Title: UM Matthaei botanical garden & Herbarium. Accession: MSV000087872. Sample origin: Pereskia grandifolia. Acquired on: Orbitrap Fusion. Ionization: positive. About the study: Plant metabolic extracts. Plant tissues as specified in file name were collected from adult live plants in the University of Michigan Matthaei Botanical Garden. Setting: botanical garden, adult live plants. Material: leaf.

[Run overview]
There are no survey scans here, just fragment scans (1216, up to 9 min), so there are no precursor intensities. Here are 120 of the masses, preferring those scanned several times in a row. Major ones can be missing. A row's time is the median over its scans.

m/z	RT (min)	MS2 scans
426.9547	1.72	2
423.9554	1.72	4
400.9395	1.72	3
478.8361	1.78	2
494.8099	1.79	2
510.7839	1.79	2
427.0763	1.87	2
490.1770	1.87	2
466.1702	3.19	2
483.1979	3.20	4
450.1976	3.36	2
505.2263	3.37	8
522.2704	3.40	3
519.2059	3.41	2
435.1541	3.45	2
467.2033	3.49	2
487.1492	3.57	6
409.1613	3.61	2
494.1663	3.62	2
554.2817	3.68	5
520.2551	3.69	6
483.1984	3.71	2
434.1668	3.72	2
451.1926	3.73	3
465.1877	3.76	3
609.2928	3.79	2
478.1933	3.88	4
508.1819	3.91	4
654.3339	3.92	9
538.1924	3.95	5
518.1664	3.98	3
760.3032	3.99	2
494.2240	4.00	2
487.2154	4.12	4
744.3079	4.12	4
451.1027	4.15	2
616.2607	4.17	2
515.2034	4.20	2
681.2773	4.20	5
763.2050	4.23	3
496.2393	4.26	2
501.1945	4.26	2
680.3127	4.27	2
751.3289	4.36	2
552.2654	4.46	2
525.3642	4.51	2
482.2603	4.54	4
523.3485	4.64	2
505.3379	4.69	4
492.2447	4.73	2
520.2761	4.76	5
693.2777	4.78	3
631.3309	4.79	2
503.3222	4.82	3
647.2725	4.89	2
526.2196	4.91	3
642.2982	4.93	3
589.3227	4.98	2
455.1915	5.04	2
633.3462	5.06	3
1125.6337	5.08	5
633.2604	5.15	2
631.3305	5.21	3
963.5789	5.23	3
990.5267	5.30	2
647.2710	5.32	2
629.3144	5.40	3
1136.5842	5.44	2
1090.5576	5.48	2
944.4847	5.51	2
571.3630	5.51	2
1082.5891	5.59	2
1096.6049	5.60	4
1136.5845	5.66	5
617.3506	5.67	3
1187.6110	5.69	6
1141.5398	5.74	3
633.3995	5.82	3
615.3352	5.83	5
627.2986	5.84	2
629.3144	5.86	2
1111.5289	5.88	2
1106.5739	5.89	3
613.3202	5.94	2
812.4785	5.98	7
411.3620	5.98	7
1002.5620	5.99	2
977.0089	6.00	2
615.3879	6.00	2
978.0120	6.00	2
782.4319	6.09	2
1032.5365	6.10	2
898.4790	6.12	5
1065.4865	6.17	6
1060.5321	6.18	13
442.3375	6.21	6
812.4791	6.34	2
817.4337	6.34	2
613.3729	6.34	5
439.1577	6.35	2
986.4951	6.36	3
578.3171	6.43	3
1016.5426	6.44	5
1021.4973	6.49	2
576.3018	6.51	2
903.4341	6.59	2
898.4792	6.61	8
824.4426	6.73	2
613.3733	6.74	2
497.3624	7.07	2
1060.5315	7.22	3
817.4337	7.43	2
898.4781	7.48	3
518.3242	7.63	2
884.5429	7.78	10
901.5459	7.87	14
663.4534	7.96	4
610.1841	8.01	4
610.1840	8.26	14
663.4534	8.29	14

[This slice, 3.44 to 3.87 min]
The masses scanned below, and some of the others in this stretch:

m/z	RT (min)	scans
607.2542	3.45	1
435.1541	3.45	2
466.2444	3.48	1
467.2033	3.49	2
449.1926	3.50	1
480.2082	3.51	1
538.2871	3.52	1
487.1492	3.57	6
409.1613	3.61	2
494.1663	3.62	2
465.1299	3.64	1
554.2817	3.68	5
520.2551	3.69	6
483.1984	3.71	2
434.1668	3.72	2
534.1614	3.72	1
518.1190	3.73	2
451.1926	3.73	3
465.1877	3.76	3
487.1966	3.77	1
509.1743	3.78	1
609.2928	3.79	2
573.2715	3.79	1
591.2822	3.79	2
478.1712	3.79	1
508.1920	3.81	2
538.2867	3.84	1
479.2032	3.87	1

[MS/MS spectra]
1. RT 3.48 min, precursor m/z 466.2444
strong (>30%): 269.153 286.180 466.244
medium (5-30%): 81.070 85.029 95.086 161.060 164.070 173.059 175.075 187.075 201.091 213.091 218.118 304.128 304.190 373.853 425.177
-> Losses from the precursor: C6H12O6 to 286.180. Small ions: 95.086 C7H11+, 81.070 C6H9+.

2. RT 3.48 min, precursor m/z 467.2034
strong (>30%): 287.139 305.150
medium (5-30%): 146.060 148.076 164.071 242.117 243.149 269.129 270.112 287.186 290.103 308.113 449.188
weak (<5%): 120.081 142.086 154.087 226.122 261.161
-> Ion C22H31N2O9+, likely [M+H]+ of C22H30N2O9; structure open.
Assigned peaks: 308.113 C15H18NO6+; 305.150 C16H21N2O4+; 290.103 C15H16NO5+; 287.186 C15H27O5+; 287.139 C16H19N2O3+; 270.112 C16H16NO3+; 269.129 C16H17N2O2+; 261.161 C15H21N2O2+; 243.149 C15H19N2O+; 242.117 C15H16NO2+; 164.071 C9H10NO2+; 154.087 C8H12NO2+; 148.076 C9H10NO+; 146.060 C9H8NO+; 120.081 C8H10N+

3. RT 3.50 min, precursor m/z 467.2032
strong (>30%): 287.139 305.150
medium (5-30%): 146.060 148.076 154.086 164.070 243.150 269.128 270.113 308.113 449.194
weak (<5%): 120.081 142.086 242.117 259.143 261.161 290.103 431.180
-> Ion C22H31N2O9+, likely [M+H]+ of C22H30N2O9; structure open.
Assigned peaks: 308.113 C15H18NO6+; 305.150 C16H21N2O4+; 290.103 C15H16NO5+; 287.139 C16H19N2O3+; 270.113 C16H16NO3+; 269.128 C16H17N2O2+; 261.161 C15H21N2O2+; 243.150 C15H19N2O+; 164.070 C9H10NO2+; 154.086 C8H12NO2+; 148.076 C9H10NO+; 146.060 C9H8NO+; 120.081 C8H10N+

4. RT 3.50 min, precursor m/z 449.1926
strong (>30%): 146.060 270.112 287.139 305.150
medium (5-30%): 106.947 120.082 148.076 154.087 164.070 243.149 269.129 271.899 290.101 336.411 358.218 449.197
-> Appears at about the same time as scan 2, and the two masses fit one molecule, C22H30N2O9, as [M+H]+ there and [M+H-H2O]+ here. The ion is then C22H29N2O8+.
Assigned peaks: 449.197 precursor; 305.150 C16H21N2O4+; 287.139 C16H19N2O3+; 270.112 C16H16NO3+; 269.129 C16H17N2O2+; 243.149 C15H19N2O+; 164.070 C9H10NO2+; 154.087 C8H12NO2+; 148.076 C9H10NO+; 146.060 C9H8NO+; 120.082 C8H10N+

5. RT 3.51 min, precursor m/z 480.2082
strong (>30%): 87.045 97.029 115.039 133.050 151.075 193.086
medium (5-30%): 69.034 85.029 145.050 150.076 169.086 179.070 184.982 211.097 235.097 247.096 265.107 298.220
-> [M+NH4]+ of C20H30O12; a weak lead is COc1cc(CCOC2OC(COC3OCC(O)(CO)C3O)C(O)C(O)C2O)ccc1O or something close to it.
Assigned peaks: 247.096 C14H15O4+; 235.097 C13H15O4+; 211.097 C11H15O4+; 193.086 C11H13O3+; 179.070 C10H11O3+; 169.086 C9H13O3+; 151.075 C9H11O2+; 150.076 C5H12NO4+; 145.050 C6H9O4+; 133.050 C5H9O4+; 115.039 C5H7O3+; 97.029 C5H5O2+; 87.045 C4H7O2+; 85.029 C4H5O2+; 69.034 C4H5O+
Possible structures for C20H30O12 [M+NH4]+ (probability): COc1cc(CCOC2OC(COC3OCC(O)(CO)C3O)C(O)C(O)C2O)ccc1O: 14%; COc1cc(CCO)ccc1OC1OC(COC2OCC(O)(CO)C2O)C(O)C(O)C1O: 5%; not listed: 81%

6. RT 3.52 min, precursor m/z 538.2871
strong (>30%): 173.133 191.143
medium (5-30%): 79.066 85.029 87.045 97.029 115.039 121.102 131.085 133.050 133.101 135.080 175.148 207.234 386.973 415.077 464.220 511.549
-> Ion C24H44NO12+, likely [M+NH4]+ of C24H40O12; structure open. A better scan would help confirm this.
Assigned peaks: 191.143 C13H19O+; 175.148 C13H19+; 173.133 C13H17+; 135.080 C9H11O+; 133.101 C10H13+; 133.050 C5H9O4+; 131.085 C10H11+; 121.102 C9H13+; 115.039 C5H7O3+; 97.029 C5H5O2+; 87.045 C4H7O2+; 85.029 C4H5O2+

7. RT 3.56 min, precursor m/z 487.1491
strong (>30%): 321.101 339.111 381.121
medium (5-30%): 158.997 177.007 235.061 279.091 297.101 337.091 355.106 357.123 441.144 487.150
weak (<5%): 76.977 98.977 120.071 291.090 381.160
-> Losses from the precursor: CH2O2 to 441.144, C5H8O4 to 355.106. Candidate ion formulas, none certain: C19H27N4O9S+ 0.32.

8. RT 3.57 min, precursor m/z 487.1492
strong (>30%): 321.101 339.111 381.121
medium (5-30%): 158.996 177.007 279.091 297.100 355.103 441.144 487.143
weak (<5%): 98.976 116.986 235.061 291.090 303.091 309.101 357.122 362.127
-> Losses from the precursor: CH2O2 to 441.144. Candidate ion formulas, none certain: C19H27N4O9S+ 0.50. The first would be C19H26N4O9S as [M+H]+. Under C19H27N4O9S+: assigned product ions: 441.144 C18H25N4O7S+, 381.121 C15H25O9S+, 303.091 C14H15N4O2S+, 297.100 C11H21O7S+, 291.090 C12H19O6S+, 279.091 C12H15N4O2S+, 235.061 C13H7N4O+, 158.996 C2H7O6S+.

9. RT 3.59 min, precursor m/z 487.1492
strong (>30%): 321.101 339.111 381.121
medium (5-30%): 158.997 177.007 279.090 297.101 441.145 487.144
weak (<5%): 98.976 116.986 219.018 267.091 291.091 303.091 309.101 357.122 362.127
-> Losses from the precursor: CH2O2 to 441.145. Candidate ion formulas, none certain: C19H27N4O9S+ 0.37.

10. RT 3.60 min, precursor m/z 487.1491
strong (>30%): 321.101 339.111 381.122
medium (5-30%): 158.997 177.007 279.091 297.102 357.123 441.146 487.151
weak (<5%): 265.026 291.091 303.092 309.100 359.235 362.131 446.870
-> Candidate ion formulas, none certain: C19H27N4O9S+ 0.30.

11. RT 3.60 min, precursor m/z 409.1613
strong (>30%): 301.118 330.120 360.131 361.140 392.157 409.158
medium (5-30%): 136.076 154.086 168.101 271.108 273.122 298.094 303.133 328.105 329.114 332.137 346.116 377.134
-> Ion C19H25N2O8+, likely [M+H]+ of C19H24N2O8; structure open. A better scan would help confirm this.
Assigned peaks: 409.158 precursor; 392.157 C19H24N2O7+•; 377.134 C18H21N2O7+ (CH4O lost); 361.140 C18H21N2O6+ (CH4O2 lost); 360.131 C18H20N2O6+•; 346.116 C17H18N2O6+•; 330.120 C17H18N2O5+•; 329.114 C17H17N2O5+; 328.105 C17H16N2O5+•; 303.133 C16H19N2O4+; 301.118 C16H17N2O4+; 273.122 C15H17N2O3+; 271.108 C15H15N2O3+; 168.101 C9H14NO2+; 154.086 C8H12NO2+; 136.076 C8H10NO+

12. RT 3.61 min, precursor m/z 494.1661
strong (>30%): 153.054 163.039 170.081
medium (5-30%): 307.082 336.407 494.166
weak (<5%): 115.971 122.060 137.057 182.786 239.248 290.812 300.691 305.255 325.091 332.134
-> Ion C23H28NO11+, likely [M+H]+ of C23H27NO11; structure open. A better scan would help confirm this.
Assigned peaks: 494.166 precursor; 307.082 C15H15O7+; 170.081 C8H12NO3+; 163.039 C9H7O3+; 153.054 C8H9O3+; 122.060 C7H8NO+
Possible structures for C23H27NO11 [M+H]+ (probability): Cc1ncc(COC2OC(COC(=O)C=Cc3ccc(O)c(O)c3)C(O)C(O)C2O)c(CO)c1O (in silico): 11%; not listed: 89%

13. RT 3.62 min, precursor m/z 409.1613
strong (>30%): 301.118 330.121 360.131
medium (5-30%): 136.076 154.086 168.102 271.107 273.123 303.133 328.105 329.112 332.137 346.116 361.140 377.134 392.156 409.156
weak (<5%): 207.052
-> Ion C19H25N2O8+, likely [M+H]+ of C19H24N2O8; structure open. A better scan would help confirm this.
Assigned peaks: 377.134 C18H21N2O7+ (CH4O lost); 361.140 C18H21N2O6+ (CH4O2 lost); 360.131 C18H20N2O6+•; 346.116 C17H18N2O6+•; 330.121 C17H18N2O5+•; 329.112 C17H17N2O5+; 328.105 C17H16N2O5+•; 301.118 C16H17N2O4+; 273.123 C15H17N2O3+; 271.107 C15H15N2O3+; 168.102 C9H14NO2+; 154.086 C8H12NO2+; 136.076 C8H10NO+

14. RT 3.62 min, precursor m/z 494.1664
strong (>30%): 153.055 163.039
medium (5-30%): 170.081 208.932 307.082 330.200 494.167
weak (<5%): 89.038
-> Ion C23H28NO11+, likely [M+H]+ of C23H27NO11; structure open. A better scan would help confirm this.
Assigned peaks: 494.167 precursor; 307.082 C15H15O7+; 170.081 C8H12NO3+; 163.039 C9H7O3+; 153.055 C8H9O3+; 89.038 C7H5+
Possible structures for C23H27NO11 [M+H]+ (probability): Cc1ncc(COC2OC(COC(=O)C=Cc3ccc(O)c(O)c3)C(O)C(O)C2O)c(CO)c1O (in silico): 11%; not listed: 89%

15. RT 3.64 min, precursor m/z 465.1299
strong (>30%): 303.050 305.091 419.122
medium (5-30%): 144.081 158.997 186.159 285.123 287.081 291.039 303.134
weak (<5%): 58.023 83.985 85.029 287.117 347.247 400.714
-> Reads as metal adduct ion.

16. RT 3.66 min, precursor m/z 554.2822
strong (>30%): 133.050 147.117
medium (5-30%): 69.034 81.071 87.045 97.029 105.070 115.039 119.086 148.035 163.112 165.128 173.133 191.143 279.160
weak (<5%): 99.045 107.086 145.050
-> Best ion formula, uncertain: C24H44NO13+.
Assigned peaks: 279.160 C16H23O4+; 191.143 C13H19O+; 173.133 C13H17+; 165.128 C11H17O+; 163.112 C11H15O+; 147.117 C11H15+; 145.050 C6H9O4+; 133.050 C5H9O4+; 119.086 C9H11+; 115.039 C5H7O3+; 107.086 C8H11+; 105.070 C8H9+; 99.045 C5H7O2+; 87.045 C4H7O2+; 81.071 C6H9+; 69.034 C4H5O+

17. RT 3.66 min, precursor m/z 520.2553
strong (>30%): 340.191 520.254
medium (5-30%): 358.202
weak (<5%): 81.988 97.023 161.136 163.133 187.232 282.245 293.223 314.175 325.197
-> Best ion formula, uncertain: C27H38NO9+. A better scan would help confirm this.
Assigned peaks: 520.254 precursor; 358.202 C21H28NO4+; 340.191 C21H26NO3+; 314.175 C19H24NO3+; 163.133 C8H19O3+

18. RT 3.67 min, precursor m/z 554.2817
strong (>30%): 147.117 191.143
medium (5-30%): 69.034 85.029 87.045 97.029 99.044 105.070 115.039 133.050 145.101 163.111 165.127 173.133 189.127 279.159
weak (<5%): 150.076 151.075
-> Best ion formula, uncertain: C24H44NO13+.
Assigned peaks: 279.159 C16H23O4+; 191.143 C13H19O+; 189.127 C13H17O+; 173.133 C13H17+; 165.127 C11H17O+; 163.111 C11H15O+; 151.075 C9H11O2+; 150.076 C5H12NO4+; 147.117 C11H15+; 145.101 C11H13+; 133.050 C5H9O4+; 115.039 C5H7O3+; 105.070 C8H9+; 99.044 C5H7O2+; 97.029 C5H5O2+; 87.045 C4H7O2+; 85.029 C4H5O2+; 69.034 C4H5O+

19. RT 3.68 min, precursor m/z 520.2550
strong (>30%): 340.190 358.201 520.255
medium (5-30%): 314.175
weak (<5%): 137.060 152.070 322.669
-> Small ions: 152.070 C8H10NO2+, 137.060 C8H9O2+. Candidate ion formulas, none certain: C27H38NO9+ 0.21.

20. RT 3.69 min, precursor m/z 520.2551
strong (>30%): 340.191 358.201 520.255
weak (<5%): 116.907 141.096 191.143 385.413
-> Best ion formula, uncertain: C27H38NO9+. A better scan would help confirm this.
Assigned peaks: 520.255 precursor; 358.201 C21H28NO4+; 340.191 C21H26NO3+; 191.143 C13H19O+

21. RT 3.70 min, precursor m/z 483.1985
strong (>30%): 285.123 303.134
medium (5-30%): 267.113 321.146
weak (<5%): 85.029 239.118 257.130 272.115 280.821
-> Ion C22H31N2O10+, likely [M+H]+ of C22H30N2O10; structure open.
Assigned peaks: 303.134 C16H19N2O4+; 285.123 C16H17N2O3+

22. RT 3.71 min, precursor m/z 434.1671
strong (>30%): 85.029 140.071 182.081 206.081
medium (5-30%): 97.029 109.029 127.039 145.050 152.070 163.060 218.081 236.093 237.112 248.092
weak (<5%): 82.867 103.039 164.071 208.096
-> Best ion formula, uncertain: C18H28NO11+. A better scan would help confirm this.
Assigned peaks: 237.112 C13H17O4+; 218.081 C12H12NO3+; 206.081 C11H12NO3+; 182.081 C9H12NO3+; 163.060 C6H11O5+; 152.070 C8H10NO2+; 145.050 C6H9O4+; 127.039 C6H7O3+; 109.029 C6H5O2+; 103.039 C4H7O3+; 97.029 C5H5O2+; 85.029 C4H5O2+

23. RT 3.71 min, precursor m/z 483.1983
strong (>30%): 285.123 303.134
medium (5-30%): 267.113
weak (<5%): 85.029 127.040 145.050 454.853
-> Ion C22H31N2O10+, likely [M+H]+ of C22H30N2O10; structure open.
Assigned peaks: 303.134 C16H19N2O4+; 285.123 C16H17N2O3+; 85.029 C4H5O2+

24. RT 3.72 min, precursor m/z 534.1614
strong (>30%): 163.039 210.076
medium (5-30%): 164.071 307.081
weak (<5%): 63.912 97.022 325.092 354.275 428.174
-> Ion C25H28NO12+, likely [M+H]+ of C25H27NO12; structure open. Likely class: Organooxygen compounds.
Assigned peaks: 307.081 C15H15O7+; 210.076 C10H12NO4+; 164.071 C9H10NO2+; 163.039 C9H7O3+

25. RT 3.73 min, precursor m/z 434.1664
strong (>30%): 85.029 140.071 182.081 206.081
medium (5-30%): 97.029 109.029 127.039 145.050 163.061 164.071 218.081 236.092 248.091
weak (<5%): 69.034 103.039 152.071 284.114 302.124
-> Best ion formula, uncertain: C18H28NO11+. A better scan would help confirm this.
Assigned peaks: 302.124 C13H20NO7+; 284.114 C13H18NO6+; 236.092 C12H14NO4+; 218.081 C12H12NO3+; 206.081 C11H12NO3+; 182.081 C9H12NO3+; 164.071 C9H10NO2+; 163.061 C6H11O5+; 145.050 C6H9O4+; 127.039 C6H7O3+; 109.029 C6H5O2+; 103.039 C4H7O3+; 97.029 C5H5O2+; 85.029 C4H5O2+

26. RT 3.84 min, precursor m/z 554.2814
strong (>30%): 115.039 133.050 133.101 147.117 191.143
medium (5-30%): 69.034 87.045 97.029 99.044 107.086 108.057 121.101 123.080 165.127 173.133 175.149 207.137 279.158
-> Best ion formula, uncertain: C24H44NO13+.
Assigned peaks: 207.137 C13H19O2+; 191.143 C13H19O+; 175.149 C13H19+; 173.133 C13H17+; 165.127 C11H17O+; 147.117 C11H15+; 133.101 C10H13+; 133.050 C5H9O4+; 123.080 C8H11O+; 121.101 C9H13+; 115.039 C5H7O3+; 108.057 C7H8O+•; 107.086 C8H11+; 99.044 C5H7O2+; 97.029 C5H5O2+; 87.045 C4H7O2+; 69.034 C4H5O+

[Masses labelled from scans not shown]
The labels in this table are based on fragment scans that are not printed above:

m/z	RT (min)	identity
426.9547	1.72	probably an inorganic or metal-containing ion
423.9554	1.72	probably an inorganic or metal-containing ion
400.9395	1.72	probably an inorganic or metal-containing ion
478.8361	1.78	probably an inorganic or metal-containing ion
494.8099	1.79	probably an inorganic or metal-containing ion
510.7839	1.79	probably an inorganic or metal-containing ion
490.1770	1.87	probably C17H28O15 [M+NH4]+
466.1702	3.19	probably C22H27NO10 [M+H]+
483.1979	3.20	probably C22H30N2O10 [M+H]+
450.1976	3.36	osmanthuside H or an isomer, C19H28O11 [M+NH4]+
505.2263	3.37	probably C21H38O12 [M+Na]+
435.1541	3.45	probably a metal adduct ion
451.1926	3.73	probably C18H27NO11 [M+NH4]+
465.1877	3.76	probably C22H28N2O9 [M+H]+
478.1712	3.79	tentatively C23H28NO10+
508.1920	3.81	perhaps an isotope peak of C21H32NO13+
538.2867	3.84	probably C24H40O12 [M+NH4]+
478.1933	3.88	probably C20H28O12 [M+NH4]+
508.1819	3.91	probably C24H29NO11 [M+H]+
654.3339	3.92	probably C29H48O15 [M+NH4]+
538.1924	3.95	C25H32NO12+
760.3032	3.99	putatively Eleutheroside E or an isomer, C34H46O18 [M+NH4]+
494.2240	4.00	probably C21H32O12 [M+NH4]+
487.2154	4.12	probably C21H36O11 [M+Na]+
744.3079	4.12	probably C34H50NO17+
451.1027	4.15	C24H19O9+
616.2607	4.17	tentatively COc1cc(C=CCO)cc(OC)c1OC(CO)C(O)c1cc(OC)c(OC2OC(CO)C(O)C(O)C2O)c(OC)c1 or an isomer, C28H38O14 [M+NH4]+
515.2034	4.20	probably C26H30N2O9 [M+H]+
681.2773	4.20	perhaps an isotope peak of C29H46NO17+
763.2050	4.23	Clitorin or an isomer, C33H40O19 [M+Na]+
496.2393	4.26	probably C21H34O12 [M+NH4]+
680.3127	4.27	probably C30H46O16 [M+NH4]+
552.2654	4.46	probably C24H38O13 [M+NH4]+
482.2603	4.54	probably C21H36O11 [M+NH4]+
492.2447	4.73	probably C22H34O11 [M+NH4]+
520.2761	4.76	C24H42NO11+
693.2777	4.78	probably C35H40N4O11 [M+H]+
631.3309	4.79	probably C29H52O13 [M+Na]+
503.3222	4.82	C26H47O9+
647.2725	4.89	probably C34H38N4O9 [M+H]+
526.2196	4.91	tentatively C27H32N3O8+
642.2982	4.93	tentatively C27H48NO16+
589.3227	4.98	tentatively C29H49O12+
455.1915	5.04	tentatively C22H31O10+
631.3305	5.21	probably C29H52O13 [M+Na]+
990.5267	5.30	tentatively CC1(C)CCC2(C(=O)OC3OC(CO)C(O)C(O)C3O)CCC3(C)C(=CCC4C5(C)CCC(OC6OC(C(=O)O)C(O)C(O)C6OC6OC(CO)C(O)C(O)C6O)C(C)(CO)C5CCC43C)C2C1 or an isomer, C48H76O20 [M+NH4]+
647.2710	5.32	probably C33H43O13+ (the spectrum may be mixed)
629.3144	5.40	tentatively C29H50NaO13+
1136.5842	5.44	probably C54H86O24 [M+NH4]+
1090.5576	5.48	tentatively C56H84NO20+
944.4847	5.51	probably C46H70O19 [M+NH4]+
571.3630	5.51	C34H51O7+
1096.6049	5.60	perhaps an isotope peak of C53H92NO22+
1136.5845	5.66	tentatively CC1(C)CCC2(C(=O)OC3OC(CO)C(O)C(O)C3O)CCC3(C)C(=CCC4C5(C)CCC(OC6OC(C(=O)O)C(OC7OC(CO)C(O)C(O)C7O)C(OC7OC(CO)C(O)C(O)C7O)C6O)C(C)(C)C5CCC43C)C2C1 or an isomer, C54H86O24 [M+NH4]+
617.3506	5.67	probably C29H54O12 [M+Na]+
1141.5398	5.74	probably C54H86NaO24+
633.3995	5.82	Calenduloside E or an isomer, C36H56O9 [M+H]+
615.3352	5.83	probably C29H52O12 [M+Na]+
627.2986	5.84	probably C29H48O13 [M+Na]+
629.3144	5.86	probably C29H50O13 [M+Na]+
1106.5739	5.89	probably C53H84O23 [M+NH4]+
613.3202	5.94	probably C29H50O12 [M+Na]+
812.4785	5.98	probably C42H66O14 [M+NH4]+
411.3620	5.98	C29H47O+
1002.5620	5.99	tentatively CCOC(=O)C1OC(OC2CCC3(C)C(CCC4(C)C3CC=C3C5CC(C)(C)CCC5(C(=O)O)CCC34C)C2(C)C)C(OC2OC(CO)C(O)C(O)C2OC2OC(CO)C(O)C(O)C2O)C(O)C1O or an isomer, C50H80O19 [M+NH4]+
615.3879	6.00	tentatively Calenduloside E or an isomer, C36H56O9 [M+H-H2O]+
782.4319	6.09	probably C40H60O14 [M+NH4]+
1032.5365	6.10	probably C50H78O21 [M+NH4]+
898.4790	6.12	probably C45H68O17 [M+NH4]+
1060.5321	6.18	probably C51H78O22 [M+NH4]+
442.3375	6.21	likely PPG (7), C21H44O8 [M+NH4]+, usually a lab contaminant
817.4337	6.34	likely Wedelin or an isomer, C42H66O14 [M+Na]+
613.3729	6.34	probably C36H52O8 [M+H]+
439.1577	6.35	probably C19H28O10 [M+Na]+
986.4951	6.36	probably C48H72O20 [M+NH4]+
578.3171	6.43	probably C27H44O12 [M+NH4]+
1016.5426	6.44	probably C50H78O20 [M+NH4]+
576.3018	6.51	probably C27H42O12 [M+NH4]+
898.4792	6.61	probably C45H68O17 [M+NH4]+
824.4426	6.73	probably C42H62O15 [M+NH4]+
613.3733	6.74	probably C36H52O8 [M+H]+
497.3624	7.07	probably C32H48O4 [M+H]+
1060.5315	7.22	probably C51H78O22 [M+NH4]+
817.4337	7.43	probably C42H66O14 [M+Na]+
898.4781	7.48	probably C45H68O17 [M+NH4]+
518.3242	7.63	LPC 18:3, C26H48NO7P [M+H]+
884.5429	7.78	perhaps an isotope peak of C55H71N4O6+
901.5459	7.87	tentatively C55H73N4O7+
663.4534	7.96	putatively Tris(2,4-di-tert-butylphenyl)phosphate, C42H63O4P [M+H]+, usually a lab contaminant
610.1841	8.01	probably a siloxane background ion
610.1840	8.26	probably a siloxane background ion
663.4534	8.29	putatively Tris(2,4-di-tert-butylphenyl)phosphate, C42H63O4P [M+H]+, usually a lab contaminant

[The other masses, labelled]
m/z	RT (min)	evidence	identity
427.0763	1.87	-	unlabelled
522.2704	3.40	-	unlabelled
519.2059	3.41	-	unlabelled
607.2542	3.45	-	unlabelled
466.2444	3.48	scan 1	unlabelled
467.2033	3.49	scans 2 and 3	probably C22H30N2O9 [M+H]+
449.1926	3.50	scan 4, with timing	probably [M+H-H2O]+ of the molecule that gives 467.2033 (C22H30N2O9)
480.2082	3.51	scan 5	tentatively COc1cc(CCOC2OC(COC3OCC(O)(CO)C3O)C(O)C(O)C2O)ccc1O or an isomer, C20H30O12 [M+NH4]+
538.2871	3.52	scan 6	probably C24H40O12 [M+NH4]+
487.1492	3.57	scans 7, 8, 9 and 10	unlabelled
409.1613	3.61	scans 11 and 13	probably C19H24N2O8 [M+H]+
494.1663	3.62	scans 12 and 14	probably C23H27NO11 [M+H]+
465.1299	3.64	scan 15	probably a metal adduct ion
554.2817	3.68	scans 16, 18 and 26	tentatively C24H44NO13+
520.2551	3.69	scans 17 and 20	tentatively C27H38NO9+
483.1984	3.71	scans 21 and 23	probably C22H30N2O10 [M+H]+
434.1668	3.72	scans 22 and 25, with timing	probably [M+H]+ of the molecule that gives 451.1926 (C18H27NO11)
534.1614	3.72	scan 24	probably C25H27NO12 [M+H]+
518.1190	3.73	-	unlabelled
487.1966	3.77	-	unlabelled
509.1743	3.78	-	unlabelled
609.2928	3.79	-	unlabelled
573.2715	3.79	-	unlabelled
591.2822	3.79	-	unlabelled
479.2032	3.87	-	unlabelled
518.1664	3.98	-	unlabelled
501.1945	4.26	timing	probably [M+Na]+ of the molecule that gives 496.2393 (C21H34O12)
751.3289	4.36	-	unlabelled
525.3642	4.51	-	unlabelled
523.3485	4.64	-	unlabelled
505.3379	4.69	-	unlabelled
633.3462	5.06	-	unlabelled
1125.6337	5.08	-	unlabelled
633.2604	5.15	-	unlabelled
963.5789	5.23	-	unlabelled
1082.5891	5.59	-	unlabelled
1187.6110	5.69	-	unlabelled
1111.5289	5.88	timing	probably [M+Na]+ of the molecule that gives 1106.5739 (C53H84O23)
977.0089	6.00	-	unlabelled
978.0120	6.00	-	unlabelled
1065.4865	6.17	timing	probably [M+Na]+ of the molecule that gives 1060.5321 (C51H78O22)
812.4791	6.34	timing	probably [M+NH4]+ of the molecule that gives 817.4337 (likely Wedelin or an isomer)
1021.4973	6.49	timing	probably [M+Na]+ of the molecule that gives 1016.5426 (C50H78O20)
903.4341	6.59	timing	probably [M+Na]+ of the molecule that gives 898.4792 (C45H68O17)

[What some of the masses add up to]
- At 3.49 min, 2 masses probably come from one molecule, C22H30N2O9: 467.2033 [M+H]+ and 449.1926 [M+H-H2O]+.
- At 3.73 min, 2 masses probably come from one molecule, C18H27NO11: 451.1926 [M+NH4]+ and 434.1668 [M+H]+.
- At 4.26 min, 2 masses probably come from one molecule, C21H34O12: 496.2393 [M+NH4]+ and 501.1945 [M+Na]+.
- At 5.89 min, 2 masses probably come from one molecule, C53H84O23: 1106.5739 [M+NH4]+ and 1111.5289 [M+Na]+.
- At 6.18 min, 2 masses probably come from one molecule, C51H78O22: 1060.5321 [M+NH4]+ and 1065.4865 [M+Na]+.
- At 6.34 min, 2 masses probably come from one molecule, likely Wedelin or an isomer (C42H66O14): 817.4337 [M+Na]+ and 812.4791 [M+NH4]+.
- At 6.44 min, 2 masses probably come from one molecule, C50H78O20: 1016.5426 [M+NH4]+ and 1021.4973 [M+Na]+.
- At 6.61 min, 2 masses probably come from one molecule, C45H68O17: 898.4792 [M+NH4]+ and 903.4341 [M+Na]+.